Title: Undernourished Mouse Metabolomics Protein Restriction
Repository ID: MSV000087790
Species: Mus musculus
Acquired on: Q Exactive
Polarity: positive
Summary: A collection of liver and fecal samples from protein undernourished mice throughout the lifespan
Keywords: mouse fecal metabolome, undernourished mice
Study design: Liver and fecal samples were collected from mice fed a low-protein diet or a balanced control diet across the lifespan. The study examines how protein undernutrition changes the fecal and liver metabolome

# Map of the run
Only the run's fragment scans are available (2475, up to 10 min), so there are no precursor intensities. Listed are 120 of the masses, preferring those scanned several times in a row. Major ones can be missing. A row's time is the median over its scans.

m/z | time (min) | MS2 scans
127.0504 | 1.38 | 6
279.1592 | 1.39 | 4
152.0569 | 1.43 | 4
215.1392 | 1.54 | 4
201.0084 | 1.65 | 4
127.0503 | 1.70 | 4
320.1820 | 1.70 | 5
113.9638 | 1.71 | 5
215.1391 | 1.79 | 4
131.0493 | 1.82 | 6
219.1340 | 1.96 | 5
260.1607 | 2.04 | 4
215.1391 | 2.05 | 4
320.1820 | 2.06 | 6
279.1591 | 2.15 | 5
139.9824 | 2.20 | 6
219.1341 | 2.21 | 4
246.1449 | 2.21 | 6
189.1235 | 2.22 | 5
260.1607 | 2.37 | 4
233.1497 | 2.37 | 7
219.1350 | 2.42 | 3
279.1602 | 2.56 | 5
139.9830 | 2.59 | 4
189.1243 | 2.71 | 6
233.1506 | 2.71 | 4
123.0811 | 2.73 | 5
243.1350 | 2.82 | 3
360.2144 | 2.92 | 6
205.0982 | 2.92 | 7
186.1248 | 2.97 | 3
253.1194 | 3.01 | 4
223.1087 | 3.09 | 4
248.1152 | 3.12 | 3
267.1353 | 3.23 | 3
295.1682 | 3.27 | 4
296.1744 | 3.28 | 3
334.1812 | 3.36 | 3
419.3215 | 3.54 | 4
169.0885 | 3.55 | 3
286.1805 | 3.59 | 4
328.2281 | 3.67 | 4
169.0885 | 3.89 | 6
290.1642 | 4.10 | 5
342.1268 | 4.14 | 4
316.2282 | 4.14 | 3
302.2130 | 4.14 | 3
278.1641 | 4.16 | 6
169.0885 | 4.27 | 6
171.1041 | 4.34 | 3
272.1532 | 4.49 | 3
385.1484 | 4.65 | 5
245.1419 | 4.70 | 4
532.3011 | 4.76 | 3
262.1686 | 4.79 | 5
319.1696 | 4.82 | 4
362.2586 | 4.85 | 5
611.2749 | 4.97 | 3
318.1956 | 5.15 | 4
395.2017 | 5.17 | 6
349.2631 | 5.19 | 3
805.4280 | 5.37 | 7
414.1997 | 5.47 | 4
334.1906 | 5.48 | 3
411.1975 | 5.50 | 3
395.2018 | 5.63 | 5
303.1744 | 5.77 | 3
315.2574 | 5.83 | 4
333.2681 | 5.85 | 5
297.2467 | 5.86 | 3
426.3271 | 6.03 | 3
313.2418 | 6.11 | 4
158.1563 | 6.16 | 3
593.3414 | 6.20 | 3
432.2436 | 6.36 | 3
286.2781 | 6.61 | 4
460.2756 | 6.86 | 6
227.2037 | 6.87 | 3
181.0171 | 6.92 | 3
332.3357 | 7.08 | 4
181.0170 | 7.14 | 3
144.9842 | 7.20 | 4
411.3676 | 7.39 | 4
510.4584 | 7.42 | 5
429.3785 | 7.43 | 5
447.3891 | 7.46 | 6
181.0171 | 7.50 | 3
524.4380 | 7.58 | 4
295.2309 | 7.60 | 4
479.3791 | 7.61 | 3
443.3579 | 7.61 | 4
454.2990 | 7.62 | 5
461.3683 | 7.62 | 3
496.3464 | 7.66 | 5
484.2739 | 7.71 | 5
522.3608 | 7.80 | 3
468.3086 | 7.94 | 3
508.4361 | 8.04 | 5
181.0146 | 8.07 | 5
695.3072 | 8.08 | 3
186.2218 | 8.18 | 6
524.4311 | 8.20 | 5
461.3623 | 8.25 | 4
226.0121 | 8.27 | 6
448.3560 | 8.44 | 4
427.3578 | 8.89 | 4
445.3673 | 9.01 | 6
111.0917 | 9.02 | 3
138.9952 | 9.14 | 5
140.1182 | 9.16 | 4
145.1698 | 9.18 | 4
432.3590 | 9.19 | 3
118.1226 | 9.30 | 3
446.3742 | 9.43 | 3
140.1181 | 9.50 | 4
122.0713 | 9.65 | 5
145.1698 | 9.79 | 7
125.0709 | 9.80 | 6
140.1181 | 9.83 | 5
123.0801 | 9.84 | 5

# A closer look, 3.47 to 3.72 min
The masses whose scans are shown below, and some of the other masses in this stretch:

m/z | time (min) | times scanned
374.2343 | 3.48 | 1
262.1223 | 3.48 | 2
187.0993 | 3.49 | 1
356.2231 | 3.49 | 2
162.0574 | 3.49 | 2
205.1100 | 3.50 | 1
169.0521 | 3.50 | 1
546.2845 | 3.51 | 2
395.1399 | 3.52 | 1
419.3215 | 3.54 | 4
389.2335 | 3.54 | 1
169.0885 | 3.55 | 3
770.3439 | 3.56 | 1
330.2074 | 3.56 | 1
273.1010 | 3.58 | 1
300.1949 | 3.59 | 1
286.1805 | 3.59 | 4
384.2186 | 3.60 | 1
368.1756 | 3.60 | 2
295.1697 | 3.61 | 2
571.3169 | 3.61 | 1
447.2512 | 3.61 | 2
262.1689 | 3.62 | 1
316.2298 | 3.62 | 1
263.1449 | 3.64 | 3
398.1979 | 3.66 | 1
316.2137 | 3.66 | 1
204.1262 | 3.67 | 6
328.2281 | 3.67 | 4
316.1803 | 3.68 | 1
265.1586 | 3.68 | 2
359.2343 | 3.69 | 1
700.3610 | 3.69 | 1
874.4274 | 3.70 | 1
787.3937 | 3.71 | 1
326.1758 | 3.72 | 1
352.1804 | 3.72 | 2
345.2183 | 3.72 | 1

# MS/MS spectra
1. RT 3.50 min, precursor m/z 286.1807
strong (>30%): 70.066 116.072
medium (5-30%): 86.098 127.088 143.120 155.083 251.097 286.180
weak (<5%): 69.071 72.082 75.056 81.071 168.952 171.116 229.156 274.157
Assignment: Ion formula probably C18H24NO2+. This spectrum alone may not be enough to confirm it. Estimated probability 0.58.
Assigned peaks:
  286.180 = C18H24NO2+ precursor
  86.098 = C5H12N+
  70.066 = C4H8N+

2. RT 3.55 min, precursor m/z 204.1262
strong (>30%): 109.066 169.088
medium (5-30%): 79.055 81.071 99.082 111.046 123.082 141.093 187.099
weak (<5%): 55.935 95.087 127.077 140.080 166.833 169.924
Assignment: Precursor loses H2O + NH3 to 169.088. Low-mass fragments fit 99.082 C6H11O+, 81.071 C6H9+.

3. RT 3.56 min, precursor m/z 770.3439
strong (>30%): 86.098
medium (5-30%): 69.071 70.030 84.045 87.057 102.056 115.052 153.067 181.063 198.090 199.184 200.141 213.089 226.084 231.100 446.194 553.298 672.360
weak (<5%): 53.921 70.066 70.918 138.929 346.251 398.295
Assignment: Low-mass fragments fit 102.056 C4H8NO2+, 87.057 C3H7N2O+, 86.098 C5H12N+, 84.045 C4H6NO+, 70.030 C3H4NO+, 69.071 C5H9+. Commonly read as 86.098 (leucine or isoleucine immonium), 84.045 (glutamate or glutamine fragment), though other structures fit.

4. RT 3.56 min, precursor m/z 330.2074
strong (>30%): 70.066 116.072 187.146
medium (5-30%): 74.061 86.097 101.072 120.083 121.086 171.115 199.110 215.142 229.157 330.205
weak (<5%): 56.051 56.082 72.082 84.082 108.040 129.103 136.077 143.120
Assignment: Ion formula probably C20H28NO3+. Estimated probability 0.73.
Assigned peaks:
  330.205 = C20H28NO3+ precursor
  229.157 = C16H21O+
  215.142 = C15H19O+
  121.086 = C5H13O3+
  86.097 = C5H12N+
  74.061 = C3H8NO+
  72.082 = C4H10N+
  70.066 = C4H8N+
  56.051 = C3H6N+

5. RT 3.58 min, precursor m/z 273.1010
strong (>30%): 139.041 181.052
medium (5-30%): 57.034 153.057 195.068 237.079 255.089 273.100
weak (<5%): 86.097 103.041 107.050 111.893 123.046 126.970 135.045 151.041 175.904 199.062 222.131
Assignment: Precursor loses H2O to 255.089. Ranked ion formulas (unconfirmed): C11H18N2O4P+, score 0.70. If right, neutral C11H17N2O4P, [M+H]+. Under C11H18N2O4P+: fragment formulas: 255.089 C11H16N2O3P+, 86.097 C5H12N+, 57.034 C3H5O+.

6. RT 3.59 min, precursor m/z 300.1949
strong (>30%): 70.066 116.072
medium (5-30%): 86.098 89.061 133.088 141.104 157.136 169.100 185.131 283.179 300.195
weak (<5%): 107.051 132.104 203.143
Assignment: Ion C14H26N3O4+, likely [M+H]+ of C14H25N3O4; structure open. This scan alone may not settle the call. Estimated probability 0.79.
Assigned peaks:
  300.195 = C14H26N3O4+ precursor
  86.098 = C5H12N+
  70.066 = C4H8N+
Candidates for C14H25N3O4 [M+H]+, with the chance of each:
  Ala-Ile-Pro, CCC(C)C(NC(=O)C(C)N)C(=O)N1CCCC1C(=O)O, p=8%
  Ala-Leu-Pro, CC(C)CC(NC(=O)C(C)N)C(=O)N1CCCC1C(=O)O, p=7%
  something else, p=85%

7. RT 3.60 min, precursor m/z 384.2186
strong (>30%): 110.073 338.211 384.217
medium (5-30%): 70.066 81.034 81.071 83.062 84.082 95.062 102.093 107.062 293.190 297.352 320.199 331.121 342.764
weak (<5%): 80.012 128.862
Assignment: Precursor loses CH2O2 to 338.211. Low-mass fragments fit 102.093 C5H12NO+, 95.062 C5H7N2+, 84.082 C5H10N+, 81.071 C6H9+, 81.034 C5H5O+, 70.066 C4H8N+. Commonly read as 70.066 (proline immonium), though other structures fit.

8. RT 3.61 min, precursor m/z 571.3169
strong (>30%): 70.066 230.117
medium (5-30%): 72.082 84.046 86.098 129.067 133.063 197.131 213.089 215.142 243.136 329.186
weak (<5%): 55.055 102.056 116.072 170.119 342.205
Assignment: Low-mass fragments fit 86.098 C5H12N+, 84.046 C4H6NO+, 72.082 C4H10N+, 70.066 C4H8N+. Commonly read as 86.098 (leucine or isoleucine immonium), 70.066 (proline immonium), though other structures fit.

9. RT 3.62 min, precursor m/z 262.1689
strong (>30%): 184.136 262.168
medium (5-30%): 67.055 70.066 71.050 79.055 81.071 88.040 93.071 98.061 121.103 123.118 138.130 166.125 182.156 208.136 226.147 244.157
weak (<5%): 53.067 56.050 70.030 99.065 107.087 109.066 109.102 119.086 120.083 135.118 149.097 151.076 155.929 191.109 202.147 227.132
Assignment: Precursor loses H2O to 244.157, 2 H2O to 226.147. Low-mass fragments fit 98.061 C5H8NO+, 81.071 C6H9+, 71.050 C4H7O+, 70.066 C4H8N+, 67.055 C5H7+.

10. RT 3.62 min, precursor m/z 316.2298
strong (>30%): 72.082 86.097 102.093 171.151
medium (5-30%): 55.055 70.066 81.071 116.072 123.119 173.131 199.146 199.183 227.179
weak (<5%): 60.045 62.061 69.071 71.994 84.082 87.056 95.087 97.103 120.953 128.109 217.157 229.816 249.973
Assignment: Low-mass fragments fit 102.093 C5H12NO+, 86.097 C5H12N+, 81.071 C6H9+, 72.082 C4H10N+, 70.066 C4H8N+, 55.055 C4H7+. Commonly read as 86.097 (leucine or isoleucine immonium), though other structures fit. Ranked ion formulas (unconfirmed): C20H30NO2+, score 0.36.

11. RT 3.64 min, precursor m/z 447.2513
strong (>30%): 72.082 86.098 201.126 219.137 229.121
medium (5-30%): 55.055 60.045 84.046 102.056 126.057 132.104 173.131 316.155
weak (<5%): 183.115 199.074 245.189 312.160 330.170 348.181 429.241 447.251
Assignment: Low-mass fragments fit 86.098 C5H12N+, 84.046 C4H6NO+, 72.082 C4H10N+, 60.045 C2H6NO+, 55.055 C4H7+. Commonly read as 86.098 (leucine or isoleucine immonium), though other structures fit. Ranked ion formulas (unconfirmed): C24H35N2O6+, score 0.23.

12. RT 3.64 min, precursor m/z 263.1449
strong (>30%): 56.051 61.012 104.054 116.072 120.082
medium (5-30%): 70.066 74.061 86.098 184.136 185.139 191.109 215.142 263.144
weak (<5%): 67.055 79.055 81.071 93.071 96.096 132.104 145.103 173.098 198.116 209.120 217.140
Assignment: Ion formula C11H23N2O3S+; adduct and structure open. This scan alone may not settle the call.

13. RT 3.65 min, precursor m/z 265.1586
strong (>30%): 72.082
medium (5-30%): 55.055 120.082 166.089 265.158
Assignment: Ion formula probably C11H25N2O3S+. Estimated probability 0.57.
Assigned peaks:
  265.158 = C11H25N2O3S+ precursor
  166.089 = C6H16NO2S+ (C5H9NO lost)
  72.082 = C4H10N+
  55.055 = C4H7+

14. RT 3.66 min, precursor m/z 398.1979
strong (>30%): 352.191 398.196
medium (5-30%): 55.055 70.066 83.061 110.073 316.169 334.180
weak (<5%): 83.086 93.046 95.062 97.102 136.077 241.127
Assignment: Precursor loses CH2O2 to 352.191, CH2O2 + H2O to 334.180. Low-mass fragments fit 97.102 C7H13+, 95.062 C5H7N2+, 83.086 C6H11+, 83.061 C4H7N2+, 70.066 C4H8N+, 55.055 C4H7+. Commonly read as 70.066 (proline immonium), though other structures fit.

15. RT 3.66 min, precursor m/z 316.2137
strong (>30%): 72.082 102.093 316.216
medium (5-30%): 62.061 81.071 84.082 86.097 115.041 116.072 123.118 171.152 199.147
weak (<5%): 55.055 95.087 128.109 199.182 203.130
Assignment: Low-mass fragments fit 116.072 C5H10NO2+, 102.093 C5H12NO+, 86.097 C5H12N+, 84.082 C5H10N+, 81.071 C6H9+, 72.082 C4H10N+, 62.061 C2H8NO+. Ranked ion formulas (unconfirmed): C16H30NO5+, score 0.29.

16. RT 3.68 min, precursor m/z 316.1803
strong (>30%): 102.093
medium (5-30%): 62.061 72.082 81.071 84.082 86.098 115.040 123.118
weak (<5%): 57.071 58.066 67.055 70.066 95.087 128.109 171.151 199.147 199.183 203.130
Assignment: Low-mass fragments fit 102.093 C5H12NO+, 86.098 C5H12N+, 84.082 C5H10N+, 81.071 C6H9+, 72.082 C4H10N+, 62.061 C2H8NO+.

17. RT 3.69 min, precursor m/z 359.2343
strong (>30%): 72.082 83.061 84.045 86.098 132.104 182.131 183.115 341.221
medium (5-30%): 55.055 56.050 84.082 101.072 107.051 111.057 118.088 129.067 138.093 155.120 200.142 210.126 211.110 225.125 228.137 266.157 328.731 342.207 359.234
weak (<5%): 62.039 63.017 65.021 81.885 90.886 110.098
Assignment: Low-mass fragments fit 101.072 C4H9N2O+, 86.098 C5H12N+, 84.082 C5H10N+, 84.045 C4H6NO+, 83.061 C4H7N2+, 72.082 C4H10N+, 56.050 C3H6N+, 55.055 C4H7+. Commonly read as 86.098 (leucine or isoleucine immonium), 84.045 (glutamate or glutamine fragment), though other structures fit.

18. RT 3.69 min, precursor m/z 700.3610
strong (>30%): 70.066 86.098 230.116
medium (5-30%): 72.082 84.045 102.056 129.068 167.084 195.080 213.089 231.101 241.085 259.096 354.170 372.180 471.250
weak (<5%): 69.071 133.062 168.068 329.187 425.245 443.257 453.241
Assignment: Low-mass fragments fit 102.056 C4H8NO2+, 86.098 C5H12N+, 84.045 C4H6NO+, 72.082 C4H10N+, 70.066 C4H8N+. Commonly read as 86.098 (leucine or isoleucine immonium), 84.045 (glutamate or glutamine fragment), 70.066 (proline immonium), though other structures fit.

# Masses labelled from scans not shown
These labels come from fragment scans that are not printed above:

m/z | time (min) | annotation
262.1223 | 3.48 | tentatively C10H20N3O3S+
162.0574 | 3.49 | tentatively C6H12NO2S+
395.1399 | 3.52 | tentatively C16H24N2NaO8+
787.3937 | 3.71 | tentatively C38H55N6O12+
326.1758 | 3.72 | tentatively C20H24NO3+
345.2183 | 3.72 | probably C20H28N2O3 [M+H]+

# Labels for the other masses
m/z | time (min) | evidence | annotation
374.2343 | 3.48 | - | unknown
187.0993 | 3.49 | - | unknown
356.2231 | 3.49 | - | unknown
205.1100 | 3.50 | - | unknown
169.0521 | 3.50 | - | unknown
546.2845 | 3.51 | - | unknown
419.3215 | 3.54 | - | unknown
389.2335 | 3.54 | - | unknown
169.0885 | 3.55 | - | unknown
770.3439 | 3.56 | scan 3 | unknown
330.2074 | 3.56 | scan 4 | tentatively C20H28NO3+
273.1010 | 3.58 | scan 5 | unknown
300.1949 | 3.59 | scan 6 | probably C14H25N3O4 [M+H]+
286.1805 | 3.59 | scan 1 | tentatively C18H24NO2+
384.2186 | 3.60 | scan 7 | unknown
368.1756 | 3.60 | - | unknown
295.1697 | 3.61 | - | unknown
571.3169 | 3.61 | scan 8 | unknown
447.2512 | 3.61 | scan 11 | unknown
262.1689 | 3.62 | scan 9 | unknown
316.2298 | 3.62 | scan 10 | unknown
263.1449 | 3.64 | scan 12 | probably C11H23N2O3S+
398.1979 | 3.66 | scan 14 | unknown
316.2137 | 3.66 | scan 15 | unknown
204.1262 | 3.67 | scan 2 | unknown
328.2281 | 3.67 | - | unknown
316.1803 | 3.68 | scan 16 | unknown
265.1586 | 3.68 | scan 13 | tentatively C11H25N2O3S+
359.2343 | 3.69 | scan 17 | unknown
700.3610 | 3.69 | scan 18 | unknown
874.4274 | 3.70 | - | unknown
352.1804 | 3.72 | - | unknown